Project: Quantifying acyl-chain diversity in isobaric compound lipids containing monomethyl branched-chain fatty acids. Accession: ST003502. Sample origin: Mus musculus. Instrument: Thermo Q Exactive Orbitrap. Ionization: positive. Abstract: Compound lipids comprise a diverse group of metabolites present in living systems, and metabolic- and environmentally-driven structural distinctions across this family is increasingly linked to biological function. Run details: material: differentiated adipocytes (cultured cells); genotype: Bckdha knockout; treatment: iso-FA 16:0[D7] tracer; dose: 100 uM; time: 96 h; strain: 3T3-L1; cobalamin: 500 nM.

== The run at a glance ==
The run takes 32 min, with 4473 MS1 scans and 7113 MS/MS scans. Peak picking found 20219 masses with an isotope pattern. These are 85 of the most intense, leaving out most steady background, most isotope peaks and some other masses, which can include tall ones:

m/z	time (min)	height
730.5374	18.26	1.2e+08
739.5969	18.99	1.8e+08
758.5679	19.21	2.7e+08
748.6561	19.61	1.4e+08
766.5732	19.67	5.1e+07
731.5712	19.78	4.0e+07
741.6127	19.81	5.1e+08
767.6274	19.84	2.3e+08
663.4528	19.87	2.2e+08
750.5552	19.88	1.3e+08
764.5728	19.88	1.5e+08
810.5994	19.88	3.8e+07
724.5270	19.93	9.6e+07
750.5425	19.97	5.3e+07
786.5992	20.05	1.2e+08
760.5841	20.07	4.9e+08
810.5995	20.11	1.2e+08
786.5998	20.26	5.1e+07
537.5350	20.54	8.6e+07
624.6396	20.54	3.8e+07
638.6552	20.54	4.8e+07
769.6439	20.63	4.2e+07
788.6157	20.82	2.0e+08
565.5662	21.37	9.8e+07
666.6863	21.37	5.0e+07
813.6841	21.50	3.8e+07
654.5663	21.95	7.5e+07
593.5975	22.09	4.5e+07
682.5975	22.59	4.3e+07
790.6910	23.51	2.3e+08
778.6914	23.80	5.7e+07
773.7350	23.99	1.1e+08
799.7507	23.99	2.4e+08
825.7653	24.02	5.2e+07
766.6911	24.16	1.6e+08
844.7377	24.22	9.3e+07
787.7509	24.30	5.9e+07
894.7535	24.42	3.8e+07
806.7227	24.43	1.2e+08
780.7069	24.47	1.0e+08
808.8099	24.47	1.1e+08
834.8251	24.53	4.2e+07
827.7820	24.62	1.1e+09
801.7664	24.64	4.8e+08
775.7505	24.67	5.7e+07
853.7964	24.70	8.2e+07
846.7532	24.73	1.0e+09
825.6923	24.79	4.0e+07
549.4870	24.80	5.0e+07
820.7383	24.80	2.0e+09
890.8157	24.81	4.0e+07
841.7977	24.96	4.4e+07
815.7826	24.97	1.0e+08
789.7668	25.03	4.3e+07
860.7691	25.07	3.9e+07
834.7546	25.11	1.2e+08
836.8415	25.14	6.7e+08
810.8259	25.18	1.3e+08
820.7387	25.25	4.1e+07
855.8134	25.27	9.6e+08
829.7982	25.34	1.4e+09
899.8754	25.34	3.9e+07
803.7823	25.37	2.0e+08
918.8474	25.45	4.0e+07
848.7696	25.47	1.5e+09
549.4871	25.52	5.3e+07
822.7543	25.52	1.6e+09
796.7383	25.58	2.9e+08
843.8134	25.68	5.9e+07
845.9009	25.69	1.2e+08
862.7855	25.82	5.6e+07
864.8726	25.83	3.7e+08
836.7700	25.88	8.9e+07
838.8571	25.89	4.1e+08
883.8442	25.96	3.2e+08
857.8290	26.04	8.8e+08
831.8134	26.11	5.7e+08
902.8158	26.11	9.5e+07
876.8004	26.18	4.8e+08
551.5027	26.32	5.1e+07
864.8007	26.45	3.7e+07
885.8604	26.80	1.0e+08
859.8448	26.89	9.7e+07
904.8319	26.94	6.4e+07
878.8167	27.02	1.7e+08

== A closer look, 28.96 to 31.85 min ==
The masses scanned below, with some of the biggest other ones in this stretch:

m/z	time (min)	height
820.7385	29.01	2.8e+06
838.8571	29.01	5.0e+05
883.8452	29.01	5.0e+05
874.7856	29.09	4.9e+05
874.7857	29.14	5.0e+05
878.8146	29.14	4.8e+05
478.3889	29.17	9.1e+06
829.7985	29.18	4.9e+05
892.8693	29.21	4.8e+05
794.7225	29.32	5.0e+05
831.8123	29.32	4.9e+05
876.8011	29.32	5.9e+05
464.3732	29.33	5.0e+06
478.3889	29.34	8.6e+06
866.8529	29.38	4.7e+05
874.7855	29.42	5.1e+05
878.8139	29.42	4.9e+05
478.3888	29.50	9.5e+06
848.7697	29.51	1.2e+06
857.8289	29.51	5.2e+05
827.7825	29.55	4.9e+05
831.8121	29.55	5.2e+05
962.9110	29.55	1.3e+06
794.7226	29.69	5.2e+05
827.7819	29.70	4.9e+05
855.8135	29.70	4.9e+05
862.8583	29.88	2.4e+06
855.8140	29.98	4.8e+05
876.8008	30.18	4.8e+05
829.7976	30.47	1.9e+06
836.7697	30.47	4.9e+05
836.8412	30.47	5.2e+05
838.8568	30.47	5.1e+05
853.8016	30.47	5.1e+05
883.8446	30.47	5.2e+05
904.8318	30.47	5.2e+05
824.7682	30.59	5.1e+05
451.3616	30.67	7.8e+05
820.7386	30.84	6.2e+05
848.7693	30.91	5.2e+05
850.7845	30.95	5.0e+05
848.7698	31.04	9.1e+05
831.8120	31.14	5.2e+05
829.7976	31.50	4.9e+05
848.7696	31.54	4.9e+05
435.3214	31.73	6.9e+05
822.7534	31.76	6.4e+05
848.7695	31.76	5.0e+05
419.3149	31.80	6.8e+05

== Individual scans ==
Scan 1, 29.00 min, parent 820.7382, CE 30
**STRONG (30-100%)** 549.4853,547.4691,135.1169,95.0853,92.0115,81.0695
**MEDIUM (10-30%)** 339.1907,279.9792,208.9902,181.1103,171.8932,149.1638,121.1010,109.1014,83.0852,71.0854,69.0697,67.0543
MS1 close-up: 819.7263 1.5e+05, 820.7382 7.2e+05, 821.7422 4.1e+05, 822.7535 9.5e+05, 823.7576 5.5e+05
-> Composition C51H98NO6+; not identified further. Confidence 0.98. Class: Glycerolipids.
Assigned peaks: 67.0543 = C5H7+; 69.0697 = C5H9+; 71.0854 = C5H11+; 81.0695 = C6H9+; 83.0852 = C6H11+; 95.0853 = C7H11+; 109.1014 = C8H13+; 121.1010 = C9H13+; 135.1169 = C10H15+; 547.4691 = C35H63O4+; 549.4853 = C35H65O4+

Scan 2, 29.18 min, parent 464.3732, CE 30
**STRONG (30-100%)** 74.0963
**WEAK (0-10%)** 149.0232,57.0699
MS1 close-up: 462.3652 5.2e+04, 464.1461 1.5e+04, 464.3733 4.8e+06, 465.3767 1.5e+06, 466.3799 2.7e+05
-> Best ion formula, uncertain: C28H50NO4+. Confidence 0.78.
Assigned peaks: 74.0963 = C4H12N+

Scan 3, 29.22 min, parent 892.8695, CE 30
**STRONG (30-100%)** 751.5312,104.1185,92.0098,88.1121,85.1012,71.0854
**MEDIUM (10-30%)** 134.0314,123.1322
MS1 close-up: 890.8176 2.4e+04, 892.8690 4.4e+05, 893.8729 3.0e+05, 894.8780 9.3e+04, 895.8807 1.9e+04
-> Best ion formula, uncertain: C57H114NO5+. This scan alone may not settle the call. Confidence 0.81.
Assigned peaks: 71.0854 = C5H11+; 85.1012 = C6H13+

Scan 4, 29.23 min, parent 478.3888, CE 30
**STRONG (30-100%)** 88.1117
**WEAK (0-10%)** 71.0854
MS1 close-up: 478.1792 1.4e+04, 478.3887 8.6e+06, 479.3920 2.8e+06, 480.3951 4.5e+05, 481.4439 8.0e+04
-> Best ion formula, uncertain: C29H52NO4+. Confidence 0.81.
Assigned peaks: 88.1117 = C5H14N+

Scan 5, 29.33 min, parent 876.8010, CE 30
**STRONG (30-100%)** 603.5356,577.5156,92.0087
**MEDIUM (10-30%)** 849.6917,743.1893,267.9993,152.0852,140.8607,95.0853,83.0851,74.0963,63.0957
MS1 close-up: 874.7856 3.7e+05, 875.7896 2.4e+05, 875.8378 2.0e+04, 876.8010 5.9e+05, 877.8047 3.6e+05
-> Composition C55H106NO6+; not identified further. Much of the strong signal is not assigned to this ion.

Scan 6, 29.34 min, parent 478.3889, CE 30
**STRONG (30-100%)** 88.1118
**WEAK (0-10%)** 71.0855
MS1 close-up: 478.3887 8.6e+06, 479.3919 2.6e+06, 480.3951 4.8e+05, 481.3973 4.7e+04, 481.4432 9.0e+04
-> Best ion formula, uncertain: C29H52NO4+. Confidence 0.81.
Assigned peaks: 88.1118 = C5H14N+

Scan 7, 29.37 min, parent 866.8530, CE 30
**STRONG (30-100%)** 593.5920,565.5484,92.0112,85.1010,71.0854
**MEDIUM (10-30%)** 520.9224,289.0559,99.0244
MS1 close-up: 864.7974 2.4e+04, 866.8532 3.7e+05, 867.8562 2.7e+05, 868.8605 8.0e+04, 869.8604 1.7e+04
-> Best ion formula, uncertain: C55H112NO5+. This scan alone may not settle the call.

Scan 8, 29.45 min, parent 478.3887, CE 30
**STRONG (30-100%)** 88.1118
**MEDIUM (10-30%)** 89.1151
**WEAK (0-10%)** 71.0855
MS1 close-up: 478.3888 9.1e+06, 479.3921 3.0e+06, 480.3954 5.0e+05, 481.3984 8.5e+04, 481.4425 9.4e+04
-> Best ion formula, uncertain: C29H52NO4+. Confidence 0.78.
Assigned peaks: 88.1118 = C5H14N+

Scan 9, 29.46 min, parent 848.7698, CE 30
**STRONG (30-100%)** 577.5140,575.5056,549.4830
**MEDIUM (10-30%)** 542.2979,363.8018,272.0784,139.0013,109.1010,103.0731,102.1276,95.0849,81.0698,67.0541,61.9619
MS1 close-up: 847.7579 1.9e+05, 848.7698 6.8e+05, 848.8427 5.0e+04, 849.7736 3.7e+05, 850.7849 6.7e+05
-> Composition C53H102NO6+; not identified further.

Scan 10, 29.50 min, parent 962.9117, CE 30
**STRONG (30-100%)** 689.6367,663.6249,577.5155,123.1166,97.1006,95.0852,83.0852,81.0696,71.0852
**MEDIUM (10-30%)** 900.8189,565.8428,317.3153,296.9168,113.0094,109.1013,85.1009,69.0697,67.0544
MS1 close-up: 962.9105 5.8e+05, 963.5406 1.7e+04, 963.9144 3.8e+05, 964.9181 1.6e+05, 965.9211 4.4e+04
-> Best ion formula, uncertain: C61H120NO6+.
Assigned peaks: 67.0544 = C5H7+; 69.0697 = C5H9+; 71.0852 = C5H11+; 81.0696 = C6H9+; 83.0852 = C6H11+; 85.1009 = C6H13+; 95.0852 = C7H11+; 97.1006 = C7H13+; 109.1013 = C8H13+; 123.1166 = C9H15+; 577.5155 = C37H69O4+; 663.6249 = C43H83O4+

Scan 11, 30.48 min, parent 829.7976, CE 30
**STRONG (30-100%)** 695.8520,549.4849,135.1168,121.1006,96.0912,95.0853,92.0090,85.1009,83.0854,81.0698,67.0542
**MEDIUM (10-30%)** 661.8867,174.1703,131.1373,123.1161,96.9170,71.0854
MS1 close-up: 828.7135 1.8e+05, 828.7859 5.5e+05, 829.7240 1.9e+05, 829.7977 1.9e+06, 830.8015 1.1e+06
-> By mass alone: 174.1703 C7H20N5+, 135.1168 C10H15+, 123.1161 C9H15+, 121.1006 C9H13+, 95.0853 C7H11+, 85.1009 C6H13+, 83.0854 C6H11+, 81.0698 C6H9+, 71.0854 C5H11+, 67.0542 C5H7+. No confident formula. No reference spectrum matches.

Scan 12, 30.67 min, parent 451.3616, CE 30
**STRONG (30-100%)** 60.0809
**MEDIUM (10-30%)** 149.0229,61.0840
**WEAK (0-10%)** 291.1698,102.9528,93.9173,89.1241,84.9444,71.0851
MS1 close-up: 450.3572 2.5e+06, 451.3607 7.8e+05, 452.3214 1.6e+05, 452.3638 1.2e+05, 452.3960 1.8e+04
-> Composition C27H48NO4+; not identified further. The selected precursor is its M+1 isotope peak. Confidence 0.94.

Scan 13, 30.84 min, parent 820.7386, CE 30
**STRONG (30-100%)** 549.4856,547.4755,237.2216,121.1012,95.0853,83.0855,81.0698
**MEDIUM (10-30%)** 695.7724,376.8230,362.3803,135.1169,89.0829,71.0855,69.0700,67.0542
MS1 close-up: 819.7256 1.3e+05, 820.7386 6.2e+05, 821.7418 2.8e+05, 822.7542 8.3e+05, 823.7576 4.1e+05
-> C51H98NO6+; most likely C51H94O6 as [M+NH4]+. No structure assigned. Confidence 0.96. Class: Glycerolipids.
Assigned peaks: 67.0542 = C5H7+; 69.0700 = C5H9+; 71.0855 = C5H11+; 81.0698 = C6H9+; 83.0855 = C6H11+; 95.0853 = C7H11+; 121.1012 = C9H13+; 135.1169 = C10H15+; 237.2216 = C16H29O+; 549.4856 = C35H65O4+

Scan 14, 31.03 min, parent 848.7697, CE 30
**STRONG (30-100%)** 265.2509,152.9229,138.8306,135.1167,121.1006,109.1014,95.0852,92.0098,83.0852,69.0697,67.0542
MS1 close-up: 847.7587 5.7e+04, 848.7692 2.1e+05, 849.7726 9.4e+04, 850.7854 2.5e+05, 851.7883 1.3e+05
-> C53H102NO6+; most likely C53H98O6 as [M+NH4]+. No structure assigned. Confidence 0.98. Class: Glycerolipids.
Assigned peaks: 67.0542 = C5H7+; 69.0697 = C5H9+; 83.0852 = C6H11+; 95.0852 = C7H11+; 109.1014 = C8H13+; 121.1006 = C9H13+; 135.1167 = C10H15+; 265.2509 = C18H33O+

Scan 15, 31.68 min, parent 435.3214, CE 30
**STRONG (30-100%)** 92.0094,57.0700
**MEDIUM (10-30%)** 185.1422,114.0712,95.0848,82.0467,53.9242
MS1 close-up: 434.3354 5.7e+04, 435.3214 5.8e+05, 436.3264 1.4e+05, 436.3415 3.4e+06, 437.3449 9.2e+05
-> By mass alone: 95.0848 C7H11+, 57.0700 C4H9+. No confident formula. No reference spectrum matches.

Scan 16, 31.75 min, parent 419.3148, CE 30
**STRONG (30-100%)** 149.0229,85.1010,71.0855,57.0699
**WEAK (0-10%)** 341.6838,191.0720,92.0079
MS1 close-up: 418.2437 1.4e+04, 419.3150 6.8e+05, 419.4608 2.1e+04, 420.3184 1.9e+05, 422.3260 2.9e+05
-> Composition C26H43O4+; not identified further. Confidence 1.00. Class: Benzene and substituted derivatives.
Assigned peaks: 57.0699 = C4H9+; 71.0855 = C5H11+; 85.1010 = C6H13+; 149.0229 = C8H5O3+

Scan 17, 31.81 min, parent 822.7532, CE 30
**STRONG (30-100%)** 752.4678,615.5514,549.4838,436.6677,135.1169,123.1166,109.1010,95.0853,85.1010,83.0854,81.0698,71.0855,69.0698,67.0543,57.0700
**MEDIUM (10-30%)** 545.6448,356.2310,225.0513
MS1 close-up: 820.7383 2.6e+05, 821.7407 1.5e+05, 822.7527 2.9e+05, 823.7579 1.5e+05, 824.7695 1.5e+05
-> Composition C51H100NO6+; not identified further. Confidence 1.00. Class: Glycerolipids.
Assigned peaks: 57.0700 = C4H9+; 67.0543 = C5H7+; 69.0698 = C5H9+; 71.0855 = C5H11+; 81.0698 = C6H9+; 83.0854 = C6H11+; 85.1010 = C6H13+; 95.0853 = C7H11+; 109.1010 = C8H13+; 123.1166 = C9H15+; 135.1169 = C10H15+

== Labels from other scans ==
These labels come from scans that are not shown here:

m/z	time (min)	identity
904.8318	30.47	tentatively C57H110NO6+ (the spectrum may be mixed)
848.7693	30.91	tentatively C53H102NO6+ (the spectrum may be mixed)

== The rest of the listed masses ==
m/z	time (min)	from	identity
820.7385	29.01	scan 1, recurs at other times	C51H98NO6+ (perhaps background, or a peak's tail)
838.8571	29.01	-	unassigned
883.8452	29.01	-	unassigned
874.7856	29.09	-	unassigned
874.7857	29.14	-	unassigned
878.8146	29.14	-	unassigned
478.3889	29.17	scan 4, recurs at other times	tentatively C29H52NO4+ (perhaps background, or a peak's tail)
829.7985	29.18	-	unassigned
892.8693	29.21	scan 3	tentatively C57H114NO5+
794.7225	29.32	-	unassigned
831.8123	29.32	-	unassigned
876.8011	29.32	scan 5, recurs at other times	probably C55H106NO6+ (the spectrum may be mixed) (perhaps background, or a peak's tail)
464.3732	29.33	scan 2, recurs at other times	tentatively C28H50NO4+ (perhaps background, or a peak's tail)
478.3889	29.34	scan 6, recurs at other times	tentatively C29H52NO4+ (perhaps background, or a peak's tail)
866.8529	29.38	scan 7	tentatively C55H112NO5+
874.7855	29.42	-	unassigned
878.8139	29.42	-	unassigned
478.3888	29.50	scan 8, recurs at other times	tentatively C29H52NO4+ (perhaps background, or a peak's tail)
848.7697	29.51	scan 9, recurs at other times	probably C53H102NO6+ (perhaps background, or a peak's tail)
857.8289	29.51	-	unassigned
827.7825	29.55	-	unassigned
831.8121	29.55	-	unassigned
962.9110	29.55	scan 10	tentatively C61H120NO6+
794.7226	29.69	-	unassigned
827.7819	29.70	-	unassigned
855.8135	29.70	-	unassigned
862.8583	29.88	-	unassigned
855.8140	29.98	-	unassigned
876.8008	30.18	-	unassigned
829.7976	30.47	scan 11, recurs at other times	unassigned (perhaps background, or a peak's tail)
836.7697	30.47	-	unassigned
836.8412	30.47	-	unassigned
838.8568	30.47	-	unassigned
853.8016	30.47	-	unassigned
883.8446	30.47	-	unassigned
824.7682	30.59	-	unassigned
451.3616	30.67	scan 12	perhaps an isotope peak of C27H48NO4+
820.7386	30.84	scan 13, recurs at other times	probably C51H94O6 [M+NH4]+ (perhaps background, or a peak's tail)
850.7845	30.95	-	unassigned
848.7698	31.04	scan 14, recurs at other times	probably C53H98O6 [M+NH4]+ (perhaps background, or a peak's tail)
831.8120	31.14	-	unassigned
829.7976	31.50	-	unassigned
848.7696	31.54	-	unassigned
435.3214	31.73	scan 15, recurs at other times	unassigned (perhaps background, or a peak's tail)
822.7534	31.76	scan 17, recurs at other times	C51H100NO6+ (perhaps background, or a peak's tail)
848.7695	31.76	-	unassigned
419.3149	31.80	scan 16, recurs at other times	C26H43O4+ (perhaps background, or a peak's tail)